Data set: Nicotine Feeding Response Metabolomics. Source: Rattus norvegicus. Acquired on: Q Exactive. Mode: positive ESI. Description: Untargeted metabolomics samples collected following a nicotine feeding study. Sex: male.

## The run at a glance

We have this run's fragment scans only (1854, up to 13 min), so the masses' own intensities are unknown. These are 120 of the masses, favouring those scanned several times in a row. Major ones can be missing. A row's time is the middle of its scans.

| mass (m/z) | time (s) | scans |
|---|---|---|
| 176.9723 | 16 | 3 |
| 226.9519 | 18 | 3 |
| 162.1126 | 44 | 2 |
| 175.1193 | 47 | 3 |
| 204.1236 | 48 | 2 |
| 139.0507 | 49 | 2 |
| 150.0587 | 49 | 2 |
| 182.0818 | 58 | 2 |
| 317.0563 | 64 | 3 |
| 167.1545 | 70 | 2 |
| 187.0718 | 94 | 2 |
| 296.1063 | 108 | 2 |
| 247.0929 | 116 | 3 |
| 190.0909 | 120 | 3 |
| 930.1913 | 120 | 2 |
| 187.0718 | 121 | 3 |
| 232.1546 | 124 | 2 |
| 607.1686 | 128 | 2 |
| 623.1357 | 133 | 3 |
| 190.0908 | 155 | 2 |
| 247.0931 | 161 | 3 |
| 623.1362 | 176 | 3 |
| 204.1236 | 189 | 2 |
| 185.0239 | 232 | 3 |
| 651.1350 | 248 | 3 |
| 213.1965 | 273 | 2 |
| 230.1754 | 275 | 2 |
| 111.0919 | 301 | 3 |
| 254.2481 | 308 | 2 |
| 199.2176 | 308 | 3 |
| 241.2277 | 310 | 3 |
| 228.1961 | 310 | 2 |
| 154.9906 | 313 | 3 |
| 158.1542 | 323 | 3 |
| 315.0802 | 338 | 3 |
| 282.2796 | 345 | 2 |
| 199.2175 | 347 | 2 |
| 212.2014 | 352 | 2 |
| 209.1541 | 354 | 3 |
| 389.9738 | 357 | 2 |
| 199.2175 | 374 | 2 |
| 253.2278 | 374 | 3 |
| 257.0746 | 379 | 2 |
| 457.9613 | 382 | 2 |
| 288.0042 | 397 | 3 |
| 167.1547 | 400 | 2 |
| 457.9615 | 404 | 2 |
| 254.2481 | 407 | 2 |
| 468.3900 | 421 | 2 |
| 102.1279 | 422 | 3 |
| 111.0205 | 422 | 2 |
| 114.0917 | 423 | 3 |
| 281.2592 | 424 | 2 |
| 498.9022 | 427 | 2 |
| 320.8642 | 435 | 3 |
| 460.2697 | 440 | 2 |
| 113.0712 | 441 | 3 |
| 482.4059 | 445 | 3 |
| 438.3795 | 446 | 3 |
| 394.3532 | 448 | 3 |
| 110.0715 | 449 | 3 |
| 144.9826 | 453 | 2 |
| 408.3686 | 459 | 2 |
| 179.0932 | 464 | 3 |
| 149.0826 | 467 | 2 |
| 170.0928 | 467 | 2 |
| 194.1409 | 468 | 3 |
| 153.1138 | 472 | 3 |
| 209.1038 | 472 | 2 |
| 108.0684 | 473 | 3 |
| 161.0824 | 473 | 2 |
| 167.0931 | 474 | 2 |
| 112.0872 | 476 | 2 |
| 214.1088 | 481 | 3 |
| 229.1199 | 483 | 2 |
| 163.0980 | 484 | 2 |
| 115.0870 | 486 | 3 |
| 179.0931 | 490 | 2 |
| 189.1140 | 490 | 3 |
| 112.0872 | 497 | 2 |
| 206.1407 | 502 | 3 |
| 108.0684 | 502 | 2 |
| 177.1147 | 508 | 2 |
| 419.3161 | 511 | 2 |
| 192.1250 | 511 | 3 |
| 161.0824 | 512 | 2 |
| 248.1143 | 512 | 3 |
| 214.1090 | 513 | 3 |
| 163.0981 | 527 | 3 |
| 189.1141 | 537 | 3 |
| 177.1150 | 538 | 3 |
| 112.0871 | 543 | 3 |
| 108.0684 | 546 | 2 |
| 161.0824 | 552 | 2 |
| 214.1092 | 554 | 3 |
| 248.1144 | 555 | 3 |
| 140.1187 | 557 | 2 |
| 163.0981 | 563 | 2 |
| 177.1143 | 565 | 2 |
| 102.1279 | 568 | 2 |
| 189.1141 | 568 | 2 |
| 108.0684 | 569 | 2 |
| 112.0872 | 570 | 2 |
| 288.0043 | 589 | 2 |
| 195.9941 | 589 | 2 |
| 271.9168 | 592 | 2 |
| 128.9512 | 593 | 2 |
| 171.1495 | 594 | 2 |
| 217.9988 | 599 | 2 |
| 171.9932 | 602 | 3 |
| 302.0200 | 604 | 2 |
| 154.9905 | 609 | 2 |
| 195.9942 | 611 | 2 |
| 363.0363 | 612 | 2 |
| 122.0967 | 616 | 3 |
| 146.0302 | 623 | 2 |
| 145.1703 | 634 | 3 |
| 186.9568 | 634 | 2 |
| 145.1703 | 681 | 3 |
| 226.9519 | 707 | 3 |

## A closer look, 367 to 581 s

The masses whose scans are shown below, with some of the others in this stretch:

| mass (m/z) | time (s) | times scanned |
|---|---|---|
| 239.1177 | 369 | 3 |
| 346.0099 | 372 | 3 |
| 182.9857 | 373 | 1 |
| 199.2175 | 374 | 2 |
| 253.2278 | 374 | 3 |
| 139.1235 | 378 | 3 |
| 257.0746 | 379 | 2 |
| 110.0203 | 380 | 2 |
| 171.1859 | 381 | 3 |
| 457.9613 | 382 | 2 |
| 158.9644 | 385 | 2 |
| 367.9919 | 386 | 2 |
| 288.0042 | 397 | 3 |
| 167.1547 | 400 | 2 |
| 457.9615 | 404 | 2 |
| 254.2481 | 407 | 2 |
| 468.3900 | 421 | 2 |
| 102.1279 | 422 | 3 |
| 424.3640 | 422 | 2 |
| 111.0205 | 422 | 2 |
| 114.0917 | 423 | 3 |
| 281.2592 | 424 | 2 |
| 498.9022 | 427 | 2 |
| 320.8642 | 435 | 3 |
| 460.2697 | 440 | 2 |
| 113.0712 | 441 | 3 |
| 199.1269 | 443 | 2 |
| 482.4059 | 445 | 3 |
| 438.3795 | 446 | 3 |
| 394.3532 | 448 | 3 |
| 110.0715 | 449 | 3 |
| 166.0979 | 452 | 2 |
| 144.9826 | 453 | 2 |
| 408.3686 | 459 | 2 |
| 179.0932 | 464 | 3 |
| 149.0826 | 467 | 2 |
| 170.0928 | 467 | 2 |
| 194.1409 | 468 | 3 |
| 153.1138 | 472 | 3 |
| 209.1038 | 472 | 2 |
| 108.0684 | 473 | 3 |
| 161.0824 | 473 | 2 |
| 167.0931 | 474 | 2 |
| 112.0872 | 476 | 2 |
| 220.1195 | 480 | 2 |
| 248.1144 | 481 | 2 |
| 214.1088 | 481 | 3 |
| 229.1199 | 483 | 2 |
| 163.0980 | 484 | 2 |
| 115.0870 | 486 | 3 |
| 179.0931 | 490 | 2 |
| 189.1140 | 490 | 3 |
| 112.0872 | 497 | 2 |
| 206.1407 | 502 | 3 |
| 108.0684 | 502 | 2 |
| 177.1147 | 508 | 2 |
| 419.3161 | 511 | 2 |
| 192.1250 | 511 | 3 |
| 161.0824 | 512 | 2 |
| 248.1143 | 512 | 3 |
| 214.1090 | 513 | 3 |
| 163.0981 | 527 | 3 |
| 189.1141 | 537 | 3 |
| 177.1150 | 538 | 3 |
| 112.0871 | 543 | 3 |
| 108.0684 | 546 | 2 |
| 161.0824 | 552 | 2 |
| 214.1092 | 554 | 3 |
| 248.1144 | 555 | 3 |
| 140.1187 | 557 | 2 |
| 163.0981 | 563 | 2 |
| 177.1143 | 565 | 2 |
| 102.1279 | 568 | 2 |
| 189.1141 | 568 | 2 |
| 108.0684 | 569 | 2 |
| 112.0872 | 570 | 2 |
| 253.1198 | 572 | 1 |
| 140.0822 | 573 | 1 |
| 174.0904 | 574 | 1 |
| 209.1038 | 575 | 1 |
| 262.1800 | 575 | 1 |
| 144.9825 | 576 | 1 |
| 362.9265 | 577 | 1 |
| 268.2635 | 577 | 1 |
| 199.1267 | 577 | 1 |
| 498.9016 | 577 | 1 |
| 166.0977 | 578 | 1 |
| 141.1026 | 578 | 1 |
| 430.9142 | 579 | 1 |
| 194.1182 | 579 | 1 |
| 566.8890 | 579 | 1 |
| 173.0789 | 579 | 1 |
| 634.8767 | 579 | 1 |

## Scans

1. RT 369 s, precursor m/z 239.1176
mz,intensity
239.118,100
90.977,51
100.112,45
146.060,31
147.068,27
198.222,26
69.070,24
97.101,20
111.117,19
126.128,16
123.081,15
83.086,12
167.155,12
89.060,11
Best ion formula, uncertain: C15H15N2O+. The call may need more than this one scan.

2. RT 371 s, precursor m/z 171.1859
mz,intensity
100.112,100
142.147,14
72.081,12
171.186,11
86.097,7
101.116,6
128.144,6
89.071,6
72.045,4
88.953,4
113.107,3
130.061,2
Likely formula C10H22N2 ([M+H]+, ion C10H23N2+).
Ranked candidates for C10H22N2 [M+H]+:
- N,N,N',N'-tetraethylethene-1,2-diamine, CCN(C=CN(CC)CC)CC: 0.15
- other: 0.85
Assigned peaks:
- 72.081: C4H10N+ (C6H13N lost)
- 86.097: C5H12N+ (C5H11N lost)
- 100.112: C6H14N+ (C4H9N lost)
- 128.144: C8H18N+ (C2H5N lost)
- 171.186: C10H23N2+ precursor

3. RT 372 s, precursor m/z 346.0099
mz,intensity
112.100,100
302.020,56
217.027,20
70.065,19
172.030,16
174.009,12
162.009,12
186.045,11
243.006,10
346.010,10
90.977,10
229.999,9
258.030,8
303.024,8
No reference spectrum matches. No formula scored well. Losses from the precursor: CO2 to 302.020. By mass alone: 70.065 C4H8N+. Possible markers: 70.065 (proline immonium).

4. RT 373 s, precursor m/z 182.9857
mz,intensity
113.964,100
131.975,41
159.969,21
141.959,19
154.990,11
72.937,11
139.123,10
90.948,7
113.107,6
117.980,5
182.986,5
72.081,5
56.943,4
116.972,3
Reads as inorganic or metal-containing ion.

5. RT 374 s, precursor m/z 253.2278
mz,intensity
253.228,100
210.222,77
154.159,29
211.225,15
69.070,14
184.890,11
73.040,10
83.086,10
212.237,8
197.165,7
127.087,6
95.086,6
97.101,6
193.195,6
Best ion formula, uncertain: C15H29N2O+.
Assigned peaks:
- 69.070: C5H9+
- 73.040: C2H5N2O+
- 83.086: C6H11+
- 95.086: C7H11+
- 97.101: C7H13+
- 127.087: C6H11N2O+
- 154.159: C10H20N+ (C5H9NO lost)
- 193.195: C14H25+ (CH4N2O lost)
- 197.165: C11H21N2O+ (C4H8 lost)
- 210.222: C14H28N+ (HNCO lost)
- 253.228: C15H29N2O+ precursor

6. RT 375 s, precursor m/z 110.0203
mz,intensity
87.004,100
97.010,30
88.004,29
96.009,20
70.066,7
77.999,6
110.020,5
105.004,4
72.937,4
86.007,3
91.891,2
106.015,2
Reads as inorganic or metal-containing ion.

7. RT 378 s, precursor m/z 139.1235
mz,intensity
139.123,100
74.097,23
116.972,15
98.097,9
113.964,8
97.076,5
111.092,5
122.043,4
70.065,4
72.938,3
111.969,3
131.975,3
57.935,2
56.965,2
Best ion formula, uncertain: C8H15N2+. The call may need more than this one scan.
Assigned peaks:
- 70.065: C4H8N+ (C4H7N lost)
- 74.097: C4H12N+ (C4H3N lost)
- 97.076: C5H9N2+ (C3H6 lost)
- 98.097: C6H12N+ (C2H3N lost)
- 111.092: C6H11N2+ (C2H4 lost)
- 139.123: C8H15N2+ precursor

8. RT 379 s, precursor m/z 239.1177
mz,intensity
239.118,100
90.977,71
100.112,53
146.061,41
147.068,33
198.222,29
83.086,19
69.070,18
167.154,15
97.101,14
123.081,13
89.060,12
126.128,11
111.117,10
Best ion formula, uncertain: C15H15N2O+. The call may need more than this one scan.

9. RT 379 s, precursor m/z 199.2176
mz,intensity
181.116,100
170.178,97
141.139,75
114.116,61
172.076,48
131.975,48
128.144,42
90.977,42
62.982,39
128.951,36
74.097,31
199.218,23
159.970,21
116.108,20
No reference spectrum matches. No formula scored well. By mass alone: 141.139 C8H17N2+, 128.144 C8H18N+, 74.097 C4H12N+.

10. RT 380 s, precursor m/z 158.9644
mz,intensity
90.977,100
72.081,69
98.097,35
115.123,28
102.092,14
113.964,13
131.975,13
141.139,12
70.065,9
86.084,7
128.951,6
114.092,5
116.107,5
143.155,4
Reads as salt cluster ion. This scan alone may not settle the call.

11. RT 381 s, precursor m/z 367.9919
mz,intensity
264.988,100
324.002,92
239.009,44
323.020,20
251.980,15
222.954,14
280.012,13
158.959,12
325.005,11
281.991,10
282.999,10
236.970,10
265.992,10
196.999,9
Reads as metal adduct ion.

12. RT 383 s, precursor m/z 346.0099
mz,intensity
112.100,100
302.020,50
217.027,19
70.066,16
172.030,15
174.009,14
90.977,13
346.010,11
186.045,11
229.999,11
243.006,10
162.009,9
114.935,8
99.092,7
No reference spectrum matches. No formula scored well. Losses from the precursor: CO2 to 302.020. By mass alone: 99.092 C5H11N2+, 70.066 C4H8N+. Possible markers: 70.066 (proline immonium).

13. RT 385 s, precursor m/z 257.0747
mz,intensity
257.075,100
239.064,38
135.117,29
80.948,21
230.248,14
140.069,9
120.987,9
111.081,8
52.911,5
Composition C8H14N2NaO6+; not identified further. Another ion of the same compound would help confirm this.

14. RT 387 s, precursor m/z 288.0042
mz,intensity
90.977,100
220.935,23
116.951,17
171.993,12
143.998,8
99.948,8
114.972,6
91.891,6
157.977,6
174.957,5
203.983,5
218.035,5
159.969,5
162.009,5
Reads as inorganic or metal-containing ion.

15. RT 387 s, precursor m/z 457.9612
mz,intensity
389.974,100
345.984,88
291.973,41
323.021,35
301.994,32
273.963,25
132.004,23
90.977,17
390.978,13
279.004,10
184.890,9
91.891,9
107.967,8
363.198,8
Reads as inorganic or metal-containing ion.

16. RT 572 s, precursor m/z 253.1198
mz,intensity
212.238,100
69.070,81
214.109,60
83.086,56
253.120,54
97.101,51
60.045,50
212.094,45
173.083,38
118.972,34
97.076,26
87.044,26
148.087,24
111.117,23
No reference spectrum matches. No formula scored well. By mass alone: 173.083 C9H9N4+, 148.087 C8H10N3+, 111.117 C8H15+, 97.101 C7H13+, 97.076 C5H9N2+, 87.044 C4H7O2+, 83.086 C6H11+, 69.070 C5H9+, 60.045 C2H6NO+.

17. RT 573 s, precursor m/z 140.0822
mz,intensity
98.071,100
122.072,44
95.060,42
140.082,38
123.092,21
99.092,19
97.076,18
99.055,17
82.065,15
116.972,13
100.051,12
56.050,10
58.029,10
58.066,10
Likely formula C6H9N3O ([M+H]+, ion C6H10N3O+).
Assigned peaks:
- 56.050: C3H6N+ (C3H4N2O lost)
- 58.029: C2H4NO+ (C4H6N2 lost)
- 58.066: C3H8N+ (C3H2N2O lost)
- 82.065: C5H8N+ (CH2N2O lost)
- 95.060: C5H7N2+ (CH3NO lost)
- 97.076: C5H9N2+ (HNCO lost)
- 98.071: C4H8N3+ (C2H2O lost)
- 99.055: C4H7N2O+ (C2H3N lost)
- 100.051: C3H6N3O+ (C3H4 lost)
- 122.072: C6H8N3+ (H2O lost)
- 140.082: C6H10N3O+ precursor

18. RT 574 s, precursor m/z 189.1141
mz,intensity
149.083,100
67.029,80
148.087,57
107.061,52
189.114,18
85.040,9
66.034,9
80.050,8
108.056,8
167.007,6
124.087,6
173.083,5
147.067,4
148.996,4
Best ion formula, uncertain: C10H13N4+.
Assigned peaks:
- 66.034: C4H4N+
- 67.029: C3H3N2+
- 80.050: C5H6N+
- 107.061: C6H7N2+ (C4H6N2 lost)
- 108.056: C5H6N3+ (C5H7N lost)
- 124.087: C6H10N3+ (C4H3N lost)
- 147.067: C7H7N4+ (C3H6 lost)
- 148.087: C8H10N3+ (C2H3N lost)
- 149.083: C7H9N4+ (C3H4 lost)
- 173.083: C9H9N4+ (CH4 lost)
- 189.114: C10H13N4+ precursor

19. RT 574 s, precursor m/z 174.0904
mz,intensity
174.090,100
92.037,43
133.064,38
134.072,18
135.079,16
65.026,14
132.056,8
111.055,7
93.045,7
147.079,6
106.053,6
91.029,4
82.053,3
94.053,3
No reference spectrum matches. No formula scored well. Losses from the precursor: HCN to 147.079. By mass alone: 134.072 C7H8N3+, 132.056 C7H6N3+.

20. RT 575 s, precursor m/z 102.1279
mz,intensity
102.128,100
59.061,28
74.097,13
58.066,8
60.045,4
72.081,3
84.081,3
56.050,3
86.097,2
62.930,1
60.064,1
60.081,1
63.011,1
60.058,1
Likely formula C6H15N ([M+H]+, ion C6H16N+).

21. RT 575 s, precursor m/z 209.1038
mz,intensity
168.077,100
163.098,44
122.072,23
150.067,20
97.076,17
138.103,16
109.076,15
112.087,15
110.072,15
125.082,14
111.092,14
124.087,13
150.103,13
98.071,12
Best ion formula, uncertain: C9H13N4O2+. This scan alone may not settle the call.
Assigned peaks:
- 97.076: C5H9N2+
- 98.071: C4H8N3+
- 109.076: C6H9N2+
- 110.072: C5H8N3+ (C4H5NO2 lost)
- 111.092: C6H11N2+ (C3H2N2O2 lost)
- 112.087: C5H10N3+ (C4H3NO2 lost)
- 122.072: C6H8N3+ (C3H5NO2 lost)
- 124.087: C6H10N3+ (C3H3NO2 lost)
- 125.082: C5H9N4+ (C4H4O2 lost)
- 138.103: C7H12N3+ (C2HNO2 lost)
- 150.067: C7H8N3O+ (C2H5NO lost)
- 150.103: C8H12N3+ (CHNO2 lost)
- 163.098: C8H11N4+ (CH2O2 lost)
- 168.077: C7H10N3O2+ (C2H3N lost)

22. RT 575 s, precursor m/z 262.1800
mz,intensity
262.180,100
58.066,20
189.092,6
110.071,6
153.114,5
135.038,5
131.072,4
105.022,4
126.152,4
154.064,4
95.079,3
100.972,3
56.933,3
Composition C16H24NO2+; not identified further. This scan alone may not settle the call.

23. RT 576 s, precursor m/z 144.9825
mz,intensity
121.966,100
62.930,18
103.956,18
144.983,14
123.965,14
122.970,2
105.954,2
Reads as inorganic or metal-containing ion.

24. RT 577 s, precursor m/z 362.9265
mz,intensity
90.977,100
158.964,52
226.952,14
Reads as salt cluster ion.

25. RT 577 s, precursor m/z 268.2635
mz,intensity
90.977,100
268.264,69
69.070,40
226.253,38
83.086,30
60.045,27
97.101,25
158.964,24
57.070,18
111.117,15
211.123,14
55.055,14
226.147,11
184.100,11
Best ion formula, uncertain: C17H34NO+.
Ranked candidates for C17H33NO [M+H]+:
- N-[(E)-pentadec-2-enyl]acetamide, CCCCCCCCCCCCC=CCNC(C)=O: 0.20
- other: 0.80
Assigned peaks:
- 55.055: C4H7+
- 57.070: C4H9+
- 60.045: C2H6NO+
- 69.070: C5H9+
- 83.086: C6H11+
- 97.101: C7H13+
- 111.117: C8H15+
- 226.253: C15H32N+ (C2H2O lost)
- 268.264: C17H34NO+ precursor

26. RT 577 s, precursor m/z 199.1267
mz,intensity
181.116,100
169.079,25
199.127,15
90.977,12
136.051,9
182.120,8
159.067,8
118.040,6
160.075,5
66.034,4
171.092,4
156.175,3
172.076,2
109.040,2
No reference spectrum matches. No formula scored well. Losses from the precursor: H2O to 181.116.

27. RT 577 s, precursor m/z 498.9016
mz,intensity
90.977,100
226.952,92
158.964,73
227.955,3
Reads as salt cluster ion.

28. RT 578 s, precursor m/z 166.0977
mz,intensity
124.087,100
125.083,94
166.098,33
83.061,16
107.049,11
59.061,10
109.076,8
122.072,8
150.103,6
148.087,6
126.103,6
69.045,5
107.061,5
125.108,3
Likely formula C8H11N3O ([M+H]+, ion C8H12N3O+).
Ranked candidates for C8H11N3O [M+H]+:
- N-(2,5-dimethylpyrimidin-4-yl)acetamide, CC(=O)Nc1nc(C)ncc1C (in silico): 0.09
- CC(=O)Nc1cnc(C)nc1C (in silico): 0.04
- CC(=O)Nc1nc(C)cnc1C (in silico): 0.04
- other: 0.83
Assigned peaks:
- 59.061: C2H7N2+
- 69.045: C3H5N2+ (C5H7NO lost)
- 83.061: C4H7N2+ (C4H5NO lost)
- 107.049: C7H7O+ (CH5N3 lost)
- 107.061: C6H7N2+ (C2H5NO lost)
- 109.076: C6H9N2+ (C2H3NO lost)
- 122.072: C6H8N3+ (C2H4O lost)
- 124.087: C6H10N3+ (C2H2O lost)
- 148.087: C8H10N3+ (H2O lost)
- 166.098: C8H12N3O+ precursor

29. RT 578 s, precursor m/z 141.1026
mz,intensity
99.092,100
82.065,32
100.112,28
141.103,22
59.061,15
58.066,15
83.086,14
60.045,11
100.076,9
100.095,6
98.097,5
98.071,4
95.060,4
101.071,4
Likely formula C7H12N2O ([M+H]+, ion C7H13N2O+).
Assigned peaks:
- 58.066: C3H8N+ (C4H5NO lost)
- 59.061: C2H7N2+ (C5H6O lost)
- 60.045: C2H6NO+ (C5H7N lost)
- 82.065: C5H8N+ (C2H5NO lost)
- 83.086: C6H11+ (CH2N2O lost)
- 98.097: C6H12N+ (HNCO lost)
- 99.092: C5H11N2+ (C2H2O lost)
- 100.076: C5H10NO+ (C2H3N lost)
- 141.103: C7H13N2O+ precursor

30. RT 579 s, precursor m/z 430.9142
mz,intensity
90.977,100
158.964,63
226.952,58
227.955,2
Reads as salt cluster ion.

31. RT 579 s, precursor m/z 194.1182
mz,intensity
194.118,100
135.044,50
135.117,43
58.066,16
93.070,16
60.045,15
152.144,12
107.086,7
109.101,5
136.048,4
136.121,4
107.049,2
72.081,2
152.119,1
Best ion formula, uncertain: C11H16NO2+.
Assigned peaks:
- 58.066: C3H8N+
- 60.045: C2H6NO+
- 93.070: C7H9+
- 107.049: C7H7O+ (C4H9NO lost)
- 107.086: C8H11+ (C3H5NO2 lost)
- 109.101: C8H13+ (C3H3NO2 lost)
- 135.044: C8H7O2+ (C3H9N lost)
- 135.117: C10H15+ (CHNO2 lost)
- 194.118: C11H16NO2+ precursor

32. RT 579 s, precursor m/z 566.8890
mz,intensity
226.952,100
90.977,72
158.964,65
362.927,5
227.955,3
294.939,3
Reads as salt cluster ion.

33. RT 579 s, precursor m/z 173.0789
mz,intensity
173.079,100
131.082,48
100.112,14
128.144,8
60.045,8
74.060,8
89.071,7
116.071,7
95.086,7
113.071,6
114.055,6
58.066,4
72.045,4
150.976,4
Best ion formula, uncertain: C6H14NaO4+. The call may need more than this one scan.

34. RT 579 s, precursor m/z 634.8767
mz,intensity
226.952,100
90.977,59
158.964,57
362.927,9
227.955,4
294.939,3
Reads as salt cluster ion.

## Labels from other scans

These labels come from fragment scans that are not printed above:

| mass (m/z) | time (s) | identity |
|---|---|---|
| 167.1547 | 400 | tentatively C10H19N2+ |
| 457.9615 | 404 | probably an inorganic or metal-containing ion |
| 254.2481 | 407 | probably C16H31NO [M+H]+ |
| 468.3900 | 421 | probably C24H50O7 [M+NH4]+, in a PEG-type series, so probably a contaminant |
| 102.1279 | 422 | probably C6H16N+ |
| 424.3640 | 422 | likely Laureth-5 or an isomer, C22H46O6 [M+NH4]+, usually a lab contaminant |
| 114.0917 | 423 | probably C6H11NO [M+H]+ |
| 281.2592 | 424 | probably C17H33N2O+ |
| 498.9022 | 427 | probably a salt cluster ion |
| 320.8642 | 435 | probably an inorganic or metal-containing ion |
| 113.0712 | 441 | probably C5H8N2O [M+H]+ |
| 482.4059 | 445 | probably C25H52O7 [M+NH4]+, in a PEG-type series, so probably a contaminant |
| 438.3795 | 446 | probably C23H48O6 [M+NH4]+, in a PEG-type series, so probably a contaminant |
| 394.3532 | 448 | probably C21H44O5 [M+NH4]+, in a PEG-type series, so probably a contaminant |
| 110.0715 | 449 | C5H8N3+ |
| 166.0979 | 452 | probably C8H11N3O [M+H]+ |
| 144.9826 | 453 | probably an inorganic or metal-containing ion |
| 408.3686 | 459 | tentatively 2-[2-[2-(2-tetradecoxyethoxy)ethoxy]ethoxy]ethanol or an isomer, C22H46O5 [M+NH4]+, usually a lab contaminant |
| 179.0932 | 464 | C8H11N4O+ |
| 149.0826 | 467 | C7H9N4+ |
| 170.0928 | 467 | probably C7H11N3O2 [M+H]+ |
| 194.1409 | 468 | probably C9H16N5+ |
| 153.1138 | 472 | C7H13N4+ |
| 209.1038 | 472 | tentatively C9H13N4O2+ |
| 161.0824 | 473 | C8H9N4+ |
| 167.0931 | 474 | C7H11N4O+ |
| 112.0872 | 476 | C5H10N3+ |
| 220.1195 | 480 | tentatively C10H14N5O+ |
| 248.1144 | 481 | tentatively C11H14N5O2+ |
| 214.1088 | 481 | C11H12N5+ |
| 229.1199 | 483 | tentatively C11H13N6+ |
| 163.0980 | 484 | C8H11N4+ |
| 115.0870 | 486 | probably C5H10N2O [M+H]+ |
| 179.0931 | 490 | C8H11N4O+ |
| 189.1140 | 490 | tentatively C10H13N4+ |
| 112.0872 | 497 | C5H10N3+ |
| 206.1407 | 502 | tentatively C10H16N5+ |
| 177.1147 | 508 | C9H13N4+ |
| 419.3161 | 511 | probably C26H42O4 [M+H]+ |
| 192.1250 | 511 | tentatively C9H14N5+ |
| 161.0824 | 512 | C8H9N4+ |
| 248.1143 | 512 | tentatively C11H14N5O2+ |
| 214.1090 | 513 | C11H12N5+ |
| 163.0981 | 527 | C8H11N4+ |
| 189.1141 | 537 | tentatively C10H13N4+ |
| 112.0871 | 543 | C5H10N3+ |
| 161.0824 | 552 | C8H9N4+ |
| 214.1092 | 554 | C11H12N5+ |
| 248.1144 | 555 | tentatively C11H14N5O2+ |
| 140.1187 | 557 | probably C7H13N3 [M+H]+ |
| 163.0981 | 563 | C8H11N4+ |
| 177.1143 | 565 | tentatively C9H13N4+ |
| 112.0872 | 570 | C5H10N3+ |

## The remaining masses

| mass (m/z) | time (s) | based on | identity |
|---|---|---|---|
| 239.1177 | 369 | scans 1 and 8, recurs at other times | tentatively C15H15N2O+ (perhaps background, or a peak's tail) |
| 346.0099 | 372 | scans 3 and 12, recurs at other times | unlabelled (perhaps background, or a peak's tail) |
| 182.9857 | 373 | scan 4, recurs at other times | probably an inorganic or metal-containing ion (perhaps background, or a peak's tail) |
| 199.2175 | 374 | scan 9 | unlabelled |
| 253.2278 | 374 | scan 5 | tentatively C15H29N2O+ |
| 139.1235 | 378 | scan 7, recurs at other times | tentatively C8H15N2+ (perhaps background, or a peak's tail) |
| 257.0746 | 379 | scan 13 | probably C8H14N2NaO6+ |
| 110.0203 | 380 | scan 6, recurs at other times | probably an inorganic or metal-containing ion (perhaps background, or a peak's tail) |
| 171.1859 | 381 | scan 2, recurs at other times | probably C10H22N2 [M+H]+ (perhaps background, or a peak's tail) |
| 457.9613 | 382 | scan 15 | probably an inorganic or metal-containing ion |
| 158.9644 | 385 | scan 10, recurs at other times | probably a salt cluster ion (perhaps background, or a peak's tail) |
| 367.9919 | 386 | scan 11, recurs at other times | probably a metal adduct ion (perhaps background, or a peak's tail) |
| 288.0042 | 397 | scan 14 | probably an inorganic or metal-containing ion |
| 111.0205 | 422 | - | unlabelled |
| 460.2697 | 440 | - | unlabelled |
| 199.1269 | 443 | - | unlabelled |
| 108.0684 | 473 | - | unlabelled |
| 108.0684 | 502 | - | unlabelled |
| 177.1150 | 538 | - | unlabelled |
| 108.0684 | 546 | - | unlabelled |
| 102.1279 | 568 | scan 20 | probably C6H15N [M+H]+ |
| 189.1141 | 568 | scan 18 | tentatively C10H13N4+ |
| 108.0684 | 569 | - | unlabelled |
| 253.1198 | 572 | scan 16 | unlabelled |
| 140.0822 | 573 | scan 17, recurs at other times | probably C6H9N3O [M+H]+ (perhaps background, or a peak's tail) |
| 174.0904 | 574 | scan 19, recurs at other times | unlabelled (perhaps background, or a peak's tail) |
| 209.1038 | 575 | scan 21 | tentatively C9H13N4O2+ |
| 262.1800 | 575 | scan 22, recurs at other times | probably C16H24NO2+ (perhaps background, or a peak's tail) |
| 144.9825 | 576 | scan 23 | probably an inorganic or metal-containing ion |
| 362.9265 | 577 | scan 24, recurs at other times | probably a salt cluster ion (perhaps background, or a peak's tail) |
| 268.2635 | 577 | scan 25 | tentatively C17H34NO+ |
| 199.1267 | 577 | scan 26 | unlabelled |
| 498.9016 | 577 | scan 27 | probably a salt cluster ion |
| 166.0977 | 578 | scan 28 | probably C8H11N3O [M+H]+ |
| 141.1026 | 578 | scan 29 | probably C7H12N2O [M+H]+ |
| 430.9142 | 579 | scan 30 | probably a salt cluster ion |
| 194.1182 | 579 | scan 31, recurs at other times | tentatively C11H16NO2+ (perhaps background, or a peak's tail) |
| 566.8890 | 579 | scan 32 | probably a salt cluster ion |
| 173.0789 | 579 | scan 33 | tentatively C6H14NaO4+ |
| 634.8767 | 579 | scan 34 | probably a salt cluster ion |